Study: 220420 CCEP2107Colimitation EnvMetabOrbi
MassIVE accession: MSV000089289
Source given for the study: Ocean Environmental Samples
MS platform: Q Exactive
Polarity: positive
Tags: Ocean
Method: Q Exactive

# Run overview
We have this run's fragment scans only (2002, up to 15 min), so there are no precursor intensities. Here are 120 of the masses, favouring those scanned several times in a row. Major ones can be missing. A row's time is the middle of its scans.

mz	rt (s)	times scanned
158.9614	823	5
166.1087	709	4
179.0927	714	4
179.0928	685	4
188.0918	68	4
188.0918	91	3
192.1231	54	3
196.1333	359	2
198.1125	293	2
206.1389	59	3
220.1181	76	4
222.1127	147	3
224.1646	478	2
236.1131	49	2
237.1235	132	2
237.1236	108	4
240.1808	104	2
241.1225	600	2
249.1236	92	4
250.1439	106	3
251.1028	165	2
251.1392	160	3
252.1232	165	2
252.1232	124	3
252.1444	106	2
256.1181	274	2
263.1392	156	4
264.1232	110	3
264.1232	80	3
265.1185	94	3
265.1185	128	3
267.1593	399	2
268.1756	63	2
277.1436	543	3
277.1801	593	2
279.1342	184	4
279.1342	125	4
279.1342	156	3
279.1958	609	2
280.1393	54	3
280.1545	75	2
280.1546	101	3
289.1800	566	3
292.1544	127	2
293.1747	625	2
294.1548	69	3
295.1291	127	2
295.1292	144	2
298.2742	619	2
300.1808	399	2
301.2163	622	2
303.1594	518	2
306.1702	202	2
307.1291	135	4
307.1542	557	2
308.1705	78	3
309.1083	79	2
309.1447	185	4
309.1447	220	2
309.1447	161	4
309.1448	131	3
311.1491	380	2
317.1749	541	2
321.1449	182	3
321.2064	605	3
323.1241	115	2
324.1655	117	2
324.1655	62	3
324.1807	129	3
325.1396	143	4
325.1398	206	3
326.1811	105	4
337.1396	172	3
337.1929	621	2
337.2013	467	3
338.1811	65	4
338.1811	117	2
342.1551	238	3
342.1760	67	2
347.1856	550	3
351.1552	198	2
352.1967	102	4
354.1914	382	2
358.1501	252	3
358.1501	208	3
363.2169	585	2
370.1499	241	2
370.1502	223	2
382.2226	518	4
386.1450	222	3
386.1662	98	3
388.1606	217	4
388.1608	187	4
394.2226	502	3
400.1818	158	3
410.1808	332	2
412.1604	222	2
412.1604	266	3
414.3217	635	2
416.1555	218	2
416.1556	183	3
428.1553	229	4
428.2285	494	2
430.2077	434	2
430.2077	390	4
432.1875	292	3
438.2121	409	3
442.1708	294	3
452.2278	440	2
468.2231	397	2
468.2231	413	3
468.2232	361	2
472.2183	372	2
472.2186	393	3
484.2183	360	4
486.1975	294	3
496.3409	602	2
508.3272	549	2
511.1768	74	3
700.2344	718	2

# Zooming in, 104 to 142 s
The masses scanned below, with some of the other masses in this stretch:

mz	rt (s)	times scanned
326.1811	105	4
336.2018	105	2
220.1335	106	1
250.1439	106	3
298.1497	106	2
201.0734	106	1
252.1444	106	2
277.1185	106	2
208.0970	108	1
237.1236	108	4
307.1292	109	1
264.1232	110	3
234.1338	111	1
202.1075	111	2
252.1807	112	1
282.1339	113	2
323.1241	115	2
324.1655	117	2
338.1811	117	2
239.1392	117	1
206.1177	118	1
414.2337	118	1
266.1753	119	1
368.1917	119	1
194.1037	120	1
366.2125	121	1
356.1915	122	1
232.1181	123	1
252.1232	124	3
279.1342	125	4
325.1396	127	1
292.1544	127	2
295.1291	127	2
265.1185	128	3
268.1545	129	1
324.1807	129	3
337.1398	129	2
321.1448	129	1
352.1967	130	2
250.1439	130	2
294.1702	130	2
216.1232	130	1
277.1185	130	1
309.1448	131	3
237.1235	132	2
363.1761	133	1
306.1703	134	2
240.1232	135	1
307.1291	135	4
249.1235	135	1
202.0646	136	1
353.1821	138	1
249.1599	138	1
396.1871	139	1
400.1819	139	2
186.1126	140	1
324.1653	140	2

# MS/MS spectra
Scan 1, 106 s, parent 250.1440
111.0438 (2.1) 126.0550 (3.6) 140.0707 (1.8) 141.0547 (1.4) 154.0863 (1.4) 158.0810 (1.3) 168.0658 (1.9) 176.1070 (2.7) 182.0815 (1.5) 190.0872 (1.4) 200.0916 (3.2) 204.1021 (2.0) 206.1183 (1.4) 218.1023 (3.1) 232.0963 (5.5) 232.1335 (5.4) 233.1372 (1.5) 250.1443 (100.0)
Ion formula C14H20NO3+; adduct and structure open.
Assigned peaks: 111.0438: C6H7O2+ (loss of C8H13NO) | 126.0550: C6H8NO2+ (loss of C8H12O) | 140.0707: C7H10NO2+ (loss of C7H10O) | 141.0547: C7H9O3+ (loss of C7H11N) | 154.0863: C8H12NO2+ (loss of C6H8O) | 158.0810: C7H12NO3+ (loss of C7H8) | 168.0658: C8H10NO3+ (loss of C6H10) | 176.1070: C11H14NO+ (loss of C3H6O2) | 182.0815: C9H12NO3+ (loss of C5H8) | 190.0872: C11H12NO2+ (loss of C3H8O) | 204.1021: C12H14NO2+ (loss of C2H6O) | 206.1183: C12H16NO2+ (loss of C2H4O) | 232.1335: C14H18NO2+ (loss of H2O) | 250.1443: C14H20NO3+ precursor

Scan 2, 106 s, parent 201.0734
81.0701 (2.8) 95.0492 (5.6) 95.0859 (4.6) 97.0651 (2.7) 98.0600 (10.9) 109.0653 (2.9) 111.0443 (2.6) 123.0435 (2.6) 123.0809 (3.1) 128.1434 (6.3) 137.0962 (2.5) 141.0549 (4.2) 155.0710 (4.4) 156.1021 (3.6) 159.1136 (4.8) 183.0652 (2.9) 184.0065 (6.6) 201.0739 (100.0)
Small ions: 98.0600 C5H8NO+.

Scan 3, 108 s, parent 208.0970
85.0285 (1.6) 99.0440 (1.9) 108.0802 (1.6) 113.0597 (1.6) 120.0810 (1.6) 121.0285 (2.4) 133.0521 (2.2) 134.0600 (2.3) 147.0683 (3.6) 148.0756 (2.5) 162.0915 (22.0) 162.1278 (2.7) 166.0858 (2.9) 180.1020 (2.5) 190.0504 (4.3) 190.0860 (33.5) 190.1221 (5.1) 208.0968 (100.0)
Ion formula C11H14NO3+; adduct and structure open.
Assigned peaks: 85.0285: C4H5O2+ (loss of C7H9NO) | 99.0440: C5H7O2+ (loss of C6H7NO) | 108.0802: C7H10N+ (loss of C4H4O3) | 113.0597: C6H9O2+ (loss of C5H5NO) | 120.0810: C8H10N+ (loss of C3H4O3) | 121.0285: C7H5O2+ (loss of C4H9NO) | 134.0600: C8H8NO+ (loss of C3H6O2) | 147.0683: C9H9NO+• | 148.0756: C9H10NO+ (loss of C2H4O2) | 162.0915: C10H12NO+ (loss of CH2O2) | 166.0858: C9H12NO2+ (loss of C2H2O) | 180.1020: C10H14NO2+ (loss of CO) | 190.0860: C11H12NO2+ (loss of H2O) | 208.0968: C11H14NO3+ precursor

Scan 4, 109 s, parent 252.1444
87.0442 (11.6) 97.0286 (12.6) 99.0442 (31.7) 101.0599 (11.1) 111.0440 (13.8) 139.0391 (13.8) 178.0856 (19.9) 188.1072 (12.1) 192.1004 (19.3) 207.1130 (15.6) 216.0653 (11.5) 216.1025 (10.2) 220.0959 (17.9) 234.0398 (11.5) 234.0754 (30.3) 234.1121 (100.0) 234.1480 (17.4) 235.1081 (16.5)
Ion formula C10H22NO6+; adduct and structure open. Another ion of the same compound would help confirm this.

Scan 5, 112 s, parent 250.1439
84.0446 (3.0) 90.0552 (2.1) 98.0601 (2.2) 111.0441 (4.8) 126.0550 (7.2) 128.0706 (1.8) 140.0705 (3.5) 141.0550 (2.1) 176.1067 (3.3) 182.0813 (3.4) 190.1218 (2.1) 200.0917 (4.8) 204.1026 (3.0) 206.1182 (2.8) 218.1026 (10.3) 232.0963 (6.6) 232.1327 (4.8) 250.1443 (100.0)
Ion formula C14H20NO3+; adduct and structure open.
Assigned peaks: 84.0446: C4H6NO+ (loss of C10H14O2) | 90.0552: C3H8NO2+ (loss of C11H12O) | 98.0601: C5H8NO+ (loss of C9H12O2) | 111.0441: C6H7O2+ (loss of C8H13NO) | 126.0550: C6H8NO2+ (loss of C8H12O) | 128.0706: C6H10NO2+ (loss of C8H10O) | 140.0705: C7H10NO2+ (loss of C7H10O) | 141.0550: C7H9O3+ (loss of C7H11N) | 176.1067: C11H14NO+ (loss of C3H6O2) | 182.0813: C9H12NO3+ (loss of C5H8) | 204.1026: C12H14NO2+ (loss of C2H6O) | 206.1182: C12H16NO2+ (loss of C2H4O) | 232.1327: C14H18NO2+ (loss of H2O) | 250.1443: C14H20NO3+ precursor

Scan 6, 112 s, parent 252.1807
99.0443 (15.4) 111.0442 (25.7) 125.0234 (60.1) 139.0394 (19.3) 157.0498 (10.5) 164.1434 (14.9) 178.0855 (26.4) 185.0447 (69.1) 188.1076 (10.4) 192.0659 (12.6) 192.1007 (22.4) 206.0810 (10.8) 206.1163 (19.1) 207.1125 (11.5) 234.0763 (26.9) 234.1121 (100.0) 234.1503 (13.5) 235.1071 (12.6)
No annotation.

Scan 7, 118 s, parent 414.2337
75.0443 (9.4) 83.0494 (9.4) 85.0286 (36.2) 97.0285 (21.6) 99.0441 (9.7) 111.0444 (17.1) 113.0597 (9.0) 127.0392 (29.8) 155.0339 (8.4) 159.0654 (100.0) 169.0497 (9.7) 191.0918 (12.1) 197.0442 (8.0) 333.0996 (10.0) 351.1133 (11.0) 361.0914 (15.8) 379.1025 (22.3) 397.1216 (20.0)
C17H36NO10+; most likely C17H32O10 as [M+NH4]+. No structure assigned.
Assigned peaks: 75.0443: C3H7O2+ | 83.0494: C5H7O+ | 85.0286: C4H5O2+ | 97.0285: C5H5O2+ | 99.0441: C5H7O2+ | 111.0444: C6H7O2+ | 113.0597: C6H9O2+ | 127.0392: C6H7O3+ | 155.0339: C7H7O4+ | 159.0654: C7H11O4+ | 169.0497: C8H9O4+ | 191.0918: C8H15O5+ | 197.0442: C9H9O5+

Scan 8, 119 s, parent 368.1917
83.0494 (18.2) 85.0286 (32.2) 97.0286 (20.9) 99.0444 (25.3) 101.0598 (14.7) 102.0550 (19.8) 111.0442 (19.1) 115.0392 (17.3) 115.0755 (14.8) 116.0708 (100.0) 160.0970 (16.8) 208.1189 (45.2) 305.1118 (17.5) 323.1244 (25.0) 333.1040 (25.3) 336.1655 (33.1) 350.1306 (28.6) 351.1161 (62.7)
Mass differences fit CH4O to 336.1655. Small ions: 160.0970 C7H14NO3+, 116.0708 C5H10NO2+, 115.0755 C6H11O2+, 115.0392 C5H7O3+, 111.0442 C6H7O2+, 102.0550 C4H8NO2+, 101.0598 C5H9O2+, 99.0444 C5H7O2+, 97.0286 C5H5O2+, 85.0286 C4H5O2+, 83.0494 C5H7O+.

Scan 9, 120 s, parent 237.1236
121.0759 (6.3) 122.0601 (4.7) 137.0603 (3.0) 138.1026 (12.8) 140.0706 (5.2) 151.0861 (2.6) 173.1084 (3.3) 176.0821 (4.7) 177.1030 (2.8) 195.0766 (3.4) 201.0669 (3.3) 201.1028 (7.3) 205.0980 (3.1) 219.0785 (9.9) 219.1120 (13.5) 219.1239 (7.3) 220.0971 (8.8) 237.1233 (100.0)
Ion formula C12H17N2O3+; adduct and structure open. A better scan would help confirm this.
Assigned peaks: 121.0759: C7H9N2+ (loss of C5H8O3) | 122.0601: C7H8NO+ (loss of C5H9NO2) | 137.0603: C8H9O2+ (loss of C4H8N2O) | 140.0706: C7H10NO2+ (loss of C5H7NO) | 151.0861: C8H11N2O+ (loss of C4H6O2) | 173.1084: C11H13N2+ (loss of CH2O2 + H2O) | 177.1030: C10H13N2O+ (loss of C2H4O2) | 195.0766: C9H11N2O3+ (loss of C3H6) | 201.1028: C12H13N2O+ (loss of 2 H2O) | 205.0980: C11H13N2O2+ (loss of CH4O) | 220.0971: C12H14NO3+ (loss of NH3) | 237.1233: C12H17N2O3+ precursor

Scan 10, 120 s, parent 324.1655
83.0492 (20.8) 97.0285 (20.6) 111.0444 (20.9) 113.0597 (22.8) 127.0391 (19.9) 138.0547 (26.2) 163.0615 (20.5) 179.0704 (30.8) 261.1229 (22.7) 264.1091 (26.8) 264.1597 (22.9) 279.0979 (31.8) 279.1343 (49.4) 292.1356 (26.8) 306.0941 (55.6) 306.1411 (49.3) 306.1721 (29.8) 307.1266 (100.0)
Small ions: 113.0597 C6H9O2+, 111.0444 C6H7O2+, 97.0285 C5H5O2+, 83.0492 C5H7O+.

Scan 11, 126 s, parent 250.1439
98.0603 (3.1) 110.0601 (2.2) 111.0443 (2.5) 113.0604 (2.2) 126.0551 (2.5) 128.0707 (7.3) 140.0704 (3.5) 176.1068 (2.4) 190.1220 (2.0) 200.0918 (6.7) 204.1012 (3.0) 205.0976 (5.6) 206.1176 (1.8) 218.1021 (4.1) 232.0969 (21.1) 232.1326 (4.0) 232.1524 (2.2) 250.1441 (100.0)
Ion formula C14H20NO3+; adduct and structure open. A better scan would help confirm this.

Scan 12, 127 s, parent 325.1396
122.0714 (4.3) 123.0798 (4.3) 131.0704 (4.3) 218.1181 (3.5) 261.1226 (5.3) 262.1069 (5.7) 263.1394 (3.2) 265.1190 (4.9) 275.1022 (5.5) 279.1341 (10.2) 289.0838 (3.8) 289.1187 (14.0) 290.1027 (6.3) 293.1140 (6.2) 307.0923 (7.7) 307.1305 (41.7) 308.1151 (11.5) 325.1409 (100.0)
Ion formula C15H21N2O6+; adduct and structure open.

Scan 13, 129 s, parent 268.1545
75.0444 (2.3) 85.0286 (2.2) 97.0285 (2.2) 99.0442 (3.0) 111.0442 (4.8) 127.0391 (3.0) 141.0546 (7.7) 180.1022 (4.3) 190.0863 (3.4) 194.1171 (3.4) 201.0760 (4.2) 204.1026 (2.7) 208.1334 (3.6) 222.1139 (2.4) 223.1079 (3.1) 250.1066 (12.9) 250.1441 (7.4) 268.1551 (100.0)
C14H22NO4+; most likely C14H21NO4 as [M+H]+. No structure assigned.
Assigned peaks: 75.0444: C3H7O2+ (loss of C11H15NO2) | 85.0286: C4H5O2+ (loss of C10H17NO2) | 97.0285: C5H5O2+ (loss of C9H17NO2) | 99.0442: C5H7O2+ (loss of C9H15NO2) | 111.0442: C6H7O2+ (loss of C8H15NO2) | 127.0391: C6H7O3+ (loss of C8H15NO) | 141.0546: C7H9O3+ (loss of C7H13NO) | 180.1022: C10H14NO2+ (loss of C4H8O2) | 190.0863: C11H12NO2+ | 194.1171: C11H16NO2+ (loss of C3H6O2) | 204.1026: C12H14NO2+ | 208.1334: C12H18NO2+ (loss of C2H4O2) | 250.1441: C14H20NO3+ (loss of H2O) | 268.1551: C14H22NO4+ precursor

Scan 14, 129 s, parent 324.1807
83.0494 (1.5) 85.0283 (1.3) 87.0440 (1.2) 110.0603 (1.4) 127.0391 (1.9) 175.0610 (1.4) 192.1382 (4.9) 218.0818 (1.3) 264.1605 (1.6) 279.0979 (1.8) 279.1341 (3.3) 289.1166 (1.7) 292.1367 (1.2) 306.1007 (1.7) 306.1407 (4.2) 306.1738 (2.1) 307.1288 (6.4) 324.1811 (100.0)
Ion formula C17H26NO5+; adduct and structure open. Another ion of the same compound would help confirm this.

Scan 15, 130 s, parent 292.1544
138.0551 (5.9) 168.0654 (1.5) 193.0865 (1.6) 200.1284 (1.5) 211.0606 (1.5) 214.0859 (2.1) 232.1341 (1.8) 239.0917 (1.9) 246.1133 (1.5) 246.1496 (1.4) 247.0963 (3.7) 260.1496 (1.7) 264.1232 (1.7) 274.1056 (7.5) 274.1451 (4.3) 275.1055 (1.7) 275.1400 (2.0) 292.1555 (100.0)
Tentative composition C16H22NO4+.
Assigned peaks: 138.0551: C7H8NO2+ (loss of C9H14O2) | 168.0654: C8H10NO3+ (loss of C8H12O) | 193.0865: C11H13O3+ (loss of C5H9NO) | 200.1284: C10H18NO3+ (loss of C6H4O) | 214.0859: C13H12NO2+ | 232.1341: C14H18NO2+ (loss of C2H4O2) | 246.1133: C14H16NO3+ (loss of C2H6O) | 246.1496: C15H20NO2+ (loss of CH2O2) | 247.0963: C14H15O4+ (loss of C2H7N) | 264.1232: C14H18NO4+ (loss of C2H4) | 274.1451: C16H20NO3+ (loss of H2O) | 292.1555: C16H22NO4+ precursor

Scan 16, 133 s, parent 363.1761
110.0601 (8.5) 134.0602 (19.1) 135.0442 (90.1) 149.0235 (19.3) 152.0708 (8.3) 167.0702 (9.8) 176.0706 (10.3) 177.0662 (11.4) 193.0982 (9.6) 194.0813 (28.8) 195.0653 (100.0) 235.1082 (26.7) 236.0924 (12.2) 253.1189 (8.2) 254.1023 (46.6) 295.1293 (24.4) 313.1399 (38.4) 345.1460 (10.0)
C15H27N2O8+; most likely C15H26N2O8 as [M+H]+. No structure assigned. Class: Organooxygen compounds.
Structure candidates for C15H26N2O8 [M+H]+, most likely first: COC(=O)C1(OC)CC(O)C(NC(C)=O)C(C(NC(C)=O)C(C)O)O1 (in silico) 0.14 | something else 0.86
Assigned peaks: 110.0601: C6H8NO+ | 134.0602: C8H8NO+ | 135.0442: C8H7O2+ | 149.0235: C8H5O3+ | 152.0708: C8H10NO2+ | 167.0702: C9H11O3+ (loss of C6H16N2O5) | 176.0706: C10H10NO2+ | 177.0662: C9H9N2O2+ | 193.0982: C10H13N2O2+ | 194.0813: C10H12NO3+ | 195.0653: C10H11O4+ | 235.1082: C12H15N2O3+ | 236.0924: C12H14NO4+ | 253.1189: C12H17N2O4+ | 254.1023: C12H16NO5+ | 295.1293: C14H19N2O5+ | 313.1399: C14H21N2O6+

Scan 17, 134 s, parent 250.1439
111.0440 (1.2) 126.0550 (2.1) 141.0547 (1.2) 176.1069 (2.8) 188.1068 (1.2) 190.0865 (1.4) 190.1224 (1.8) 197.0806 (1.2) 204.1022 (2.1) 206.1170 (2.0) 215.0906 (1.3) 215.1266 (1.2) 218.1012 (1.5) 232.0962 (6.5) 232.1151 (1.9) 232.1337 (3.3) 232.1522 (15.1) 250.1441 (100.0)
Ion formula C14H20NO3+; adduct and structure open.

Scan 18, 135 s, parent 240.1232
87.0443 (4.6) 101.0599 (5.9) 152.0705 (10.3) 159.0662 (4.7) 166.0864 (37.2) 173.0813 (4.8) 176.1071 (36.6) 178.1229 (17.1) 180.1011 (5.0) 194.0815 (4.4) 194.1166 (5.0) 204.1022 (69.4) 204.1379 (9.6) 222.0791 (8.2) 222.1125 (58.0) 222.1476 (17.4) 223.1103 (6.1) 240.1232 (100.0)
C12H18NO4+; most likely C12H17NO4 as [M+H]+. No structure assigned.
Assigned peaks: 87.0443: C4H7O2+ (loss of C8H11NO2) | 101.0599: C5H9O2+ (loss of C7H9NO2) | 152.0705: C8H10NO2+ (loss of C4H8O2) | 159.0662: C7H11O4+ (loss of C5H7N) | 166.0864: C9H12NO2+ (loss of C3H6O2) | 173.0813: C8H13O4+ (loss of C4H5N) | 176.1071: C11H14NO+ (loss of CH2O2 + H2O) | 178.1229: C11H16NO+ (loss of CH2O3) | 194.0815: C10H12NO3+ (loss of C2H6O) | 204.1022: C12H14NO2+ (loss of 2 H2O) | 222.1125: C12H16NO3+ (loss of H2O) | 240.1232: C12H18NO4+ precursor

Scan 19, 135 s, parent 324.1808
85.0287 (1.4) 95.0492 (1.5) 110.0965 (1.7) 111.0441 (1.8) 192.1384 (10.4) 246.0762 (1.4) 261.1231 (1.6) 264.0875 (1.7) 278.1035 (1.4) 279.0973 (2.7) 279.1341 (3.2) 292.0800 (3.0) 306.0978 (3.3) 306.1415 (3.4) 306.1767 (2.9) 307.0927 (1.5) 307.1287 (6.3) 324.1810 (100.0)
Tentative composition C17H26NO5+.

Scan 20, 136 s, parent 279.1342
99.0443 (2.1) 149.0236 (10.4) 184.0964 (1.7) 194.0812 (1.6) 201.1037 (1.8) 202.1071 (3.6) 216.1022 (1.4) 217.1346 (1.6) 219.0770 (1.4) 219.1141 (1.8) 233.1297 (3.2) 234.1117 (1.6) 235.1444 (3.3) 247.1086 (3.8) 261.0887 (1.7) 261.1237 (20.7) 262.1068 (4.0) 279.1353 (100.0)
Tentative composition C14H19N2O4+. A better scan would help confirm this.
Assigned peaks: 99.0443: C5H7O2+ (loss of C9H12N2O2) | 149.0236: C8H5O3+ (loss of C6H14N2O) | 184.0964: C9H14NO3+ (loss of C5H5NO) | 194.0812: C10H12NO3+ (loss of C4H7NO) | 202.1071: C9H16NO4+ (loss of C5H3N) | 216.1022: C13H14NO2+ (loss of CH5NO2) | 217.1346: C13H17N2O+ (loss of CH2O3) | 219.0770: C11H11N2O3+ (loss of C3H8O) | 219.1141: C12H15N2O2+ (loss of C2H4O2) | 233.1297: C13H17N2O2+ (loss of CH2O2) | 235.1444: C13H19N2O2+ (loss of CO2) | 247.1086: C13H15N2O3+ (loss of CH4O) | 261.1237: C14H17N2O3+ (loss of H2O) | 262.1068: C14H16NO4+ (loss of NH3) | 279.1353: C14H19N2O4+ precursor

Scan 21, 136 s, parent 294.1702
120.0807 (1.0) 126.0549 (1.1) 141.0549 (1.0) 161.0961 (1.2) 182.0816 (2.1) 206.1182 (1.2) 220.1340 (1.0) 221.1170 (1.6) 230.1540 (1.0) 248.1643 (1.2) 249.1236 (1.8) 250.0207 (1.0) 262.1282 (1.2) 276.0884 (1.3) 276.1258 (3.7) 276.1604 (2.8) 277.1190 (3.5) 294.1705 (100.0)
Tentative composition C16H24NO4+.
Assigned peaks: 120.0807: C8H10N+ (loss of C8H14O4) | 126.0549: C6H8NO2+ (loss of C10H16O2) | 141.0549: C7H9O3+ (loss of C9H15NO) | 161.0961: C11H13O+ (loss of C5H11NO3) | 182.0816: C9H12NO3+ (loss of C7H12O) | 206.1182: C12H16NO2+ (loss of C4H8O2) | 220.1340: C13H18NO2+ (loss of C3H6O2) | 221.1170: C13H17O3+ (loss of C3H7NO) | 230.1540: C15H20NO+ (loss of CH2O2 + H2O) | 248.1643: C15H22NO2+ (loss of CH2O2) | 276.1604: C16H22NO3+ (loss of H2O) | 294.1705: C16H24NO4+ precursor

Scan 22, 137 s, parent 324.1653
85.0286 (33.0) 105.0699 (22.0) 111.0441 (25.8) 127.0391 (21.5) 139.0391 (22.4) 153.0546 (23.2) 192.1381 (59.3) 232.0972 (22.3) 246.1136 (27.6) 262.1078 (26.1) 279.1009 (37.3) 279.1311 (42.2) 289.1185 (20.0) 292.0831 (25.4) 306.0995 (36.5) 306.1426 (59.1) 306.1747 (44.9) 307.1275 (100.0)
Tentative composition C13H26NO8+. Another ion of the same compound would help confirm this.

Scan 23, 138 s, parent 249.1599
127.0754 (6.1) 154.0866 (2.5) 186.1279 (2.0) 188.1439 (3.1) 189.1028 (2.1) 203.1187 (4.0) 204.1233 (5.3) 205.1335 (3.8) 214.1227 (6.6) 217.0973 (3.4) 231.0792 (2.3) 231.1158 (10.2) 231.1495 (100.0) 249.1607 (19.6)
C14H21N2O2+; most likely C14H20N2O2 as [M+H]+. No structure assigned.
Assigned peaks: 127.0754: C7H11O2+ (loss of C7H10N2) | 203.1187: C12H15N2O+ (loss of C2H6O) | 214.1227: C14H16NO+ (loss of H2O + NH3) | 231.1495: C14H19N2O+ (loss of H2O) | 249.1607: C14H21N2O2+ precursor

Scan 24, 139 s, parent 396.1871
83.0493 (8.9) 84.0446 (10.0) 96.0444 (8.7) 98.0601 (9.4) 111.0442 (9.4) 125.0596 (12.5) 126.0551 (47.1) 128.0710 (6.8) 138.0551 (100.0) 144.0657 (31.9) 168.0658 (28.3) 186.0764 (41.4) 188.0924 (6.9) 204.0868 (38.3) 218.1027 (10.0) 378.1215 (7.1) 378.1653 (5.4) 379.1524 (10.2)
[M+H]+ of C16H29NO10; a weak lead is COC1OC(C)C(OC2OC(CO)C(O)C(OC)C2NC(C)=O)C(O)C1O or something close to it. Class: Organooxygen compounds.
Assigned peaks: 83.0493: C5H7O+ | 84.0446: C4H6NO+ | 96.0444: C5H6NO+ | 98.0601: C5H8NO+ | 111.0442: C6H7O2+ | 125.0596: C7H9O2+ | 126.0551: C6H8NO2+ | 128.0710: C6H10NO2+ | 138.0551: C7H8NO2+ | 144.0657: C6H10NO3+ | 168.0658: C8H10NO3+ | 186.0764: C8H12NO4+ | 188.0924: C8H14NO4+ | 204.0868: C8H14NO5+ (loss of C8H16O5) | 218.1027: C9H16NO5+ (loss of C7H14O5)

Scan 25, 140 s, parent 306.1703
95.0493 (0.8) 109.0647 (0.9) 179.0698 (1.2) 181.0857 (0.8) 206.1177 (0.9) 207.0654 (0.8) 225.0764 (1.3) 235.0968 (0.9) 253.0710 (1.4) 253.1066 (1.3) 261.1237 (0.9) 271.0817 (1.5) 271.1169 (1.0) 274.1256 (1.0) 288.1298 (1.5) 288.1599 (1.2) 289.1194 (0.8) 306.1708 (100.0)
Tentative composition C17H24NO4+. A better scan would help confirm this.
Assigned peaks: 95.0493: C6H7O+ | 109.0647: C7H9O+ (loss of C10H15NO3) | 179.0698: C10H11O3+ (loss of C7H13NO) | 181.0857: C10H13O3+ (loss of C7H11NO) | 206.1177: C12H16NO2+ (loss of C5H8O2) | 207.0654: C11H11O4+ (loss of C6H13N) | 235.0968: C13H15O4+ (loss of C4H9N) | 288.1599: C17H22NO3+ (loss of H2O) | 306.1708: C17H24NO4+ precursor

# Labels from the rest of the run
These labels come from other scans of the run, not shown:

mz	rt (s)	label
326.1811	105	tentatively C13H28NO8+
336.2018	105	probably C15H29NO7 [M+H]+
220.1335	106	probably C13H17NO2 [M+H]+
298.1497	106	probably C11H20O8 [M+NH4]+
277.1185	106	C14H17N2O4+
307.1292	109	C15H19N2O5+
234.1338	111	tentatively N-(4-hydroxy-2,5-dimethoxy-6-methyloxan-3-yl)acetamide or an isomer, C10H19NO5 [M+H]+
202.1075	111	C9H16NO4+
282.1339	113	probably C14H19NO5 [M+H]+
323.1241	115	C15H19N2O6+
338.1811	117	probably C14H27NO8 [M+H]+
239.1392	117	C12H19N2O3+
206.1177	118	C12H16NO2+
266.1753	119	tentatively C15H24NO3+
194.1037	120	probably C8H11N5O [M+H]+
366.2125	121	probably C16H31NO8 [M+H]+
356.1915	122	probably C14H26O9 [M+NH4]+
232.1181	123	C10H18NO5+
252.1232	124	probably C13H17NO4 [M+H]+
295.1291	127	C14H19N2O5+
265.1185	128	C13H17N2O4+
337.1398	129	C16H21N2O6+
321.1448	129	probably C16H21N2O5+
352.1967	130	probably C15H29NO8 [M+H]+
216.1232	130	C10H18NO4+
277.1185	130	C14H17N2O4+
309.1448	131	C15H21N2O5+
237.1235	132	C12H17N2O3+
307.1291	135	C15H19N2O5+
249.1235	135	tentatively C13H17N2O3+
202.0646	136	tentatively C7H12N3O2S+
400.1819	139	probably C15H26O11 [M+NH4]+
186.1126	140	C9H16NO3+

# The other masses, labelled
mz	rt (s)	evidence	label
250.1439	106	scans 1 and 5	C14H20NO3+
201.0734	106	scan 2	unknown
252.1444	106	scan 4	probably C10H22NO6+
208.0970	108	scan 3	C11H14NO3+
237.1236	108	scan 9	probably C12H17N2O3+
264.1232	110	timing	probably [M+H-H2O]+ of the molecule that gives 282.1339 (C14H19NO5)
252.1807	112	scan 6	unknown
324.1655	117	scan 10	unknown
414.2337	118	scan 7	probably C17H32O10 [M+NH4]+
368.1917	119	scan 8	unknown
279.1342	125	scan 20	tentatively C14H19N2O4+
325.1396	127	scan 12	probably C15H21N2O6+
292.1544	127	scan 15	tentatively C16H22NO4+
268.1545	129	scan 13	probably C14H21NO4 [M+H]+
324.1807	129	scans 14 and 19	probably C17H26NO5+
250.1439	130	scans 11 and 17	probably C14H20NO3+
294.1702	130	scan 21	tentatively C16H24NO4+
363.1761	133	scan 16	probably C15H26N2O8 [M+H]+
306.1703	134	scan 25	tentatively C17H24NO4+
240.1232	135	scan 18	probably C12H17NO4 [M+H]+
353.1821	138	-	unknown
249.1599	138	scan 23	probably C14H20N2O2 [M+H]+
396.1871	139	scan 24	tentatively COC1OC(C)C(OC2OC(CO)C(O)C(OC)C2NC(C)=O)C(O)C1O or an isomer, C16H29NO10 [M+H]+
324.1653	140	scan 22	tentatively C13H26NO8+

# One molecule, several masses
- At 113 s, 2 masses probably come from one molecule, C14H19NO5: 282.1339 [M+H]+ and 264.1232 [M+H-H2O]+.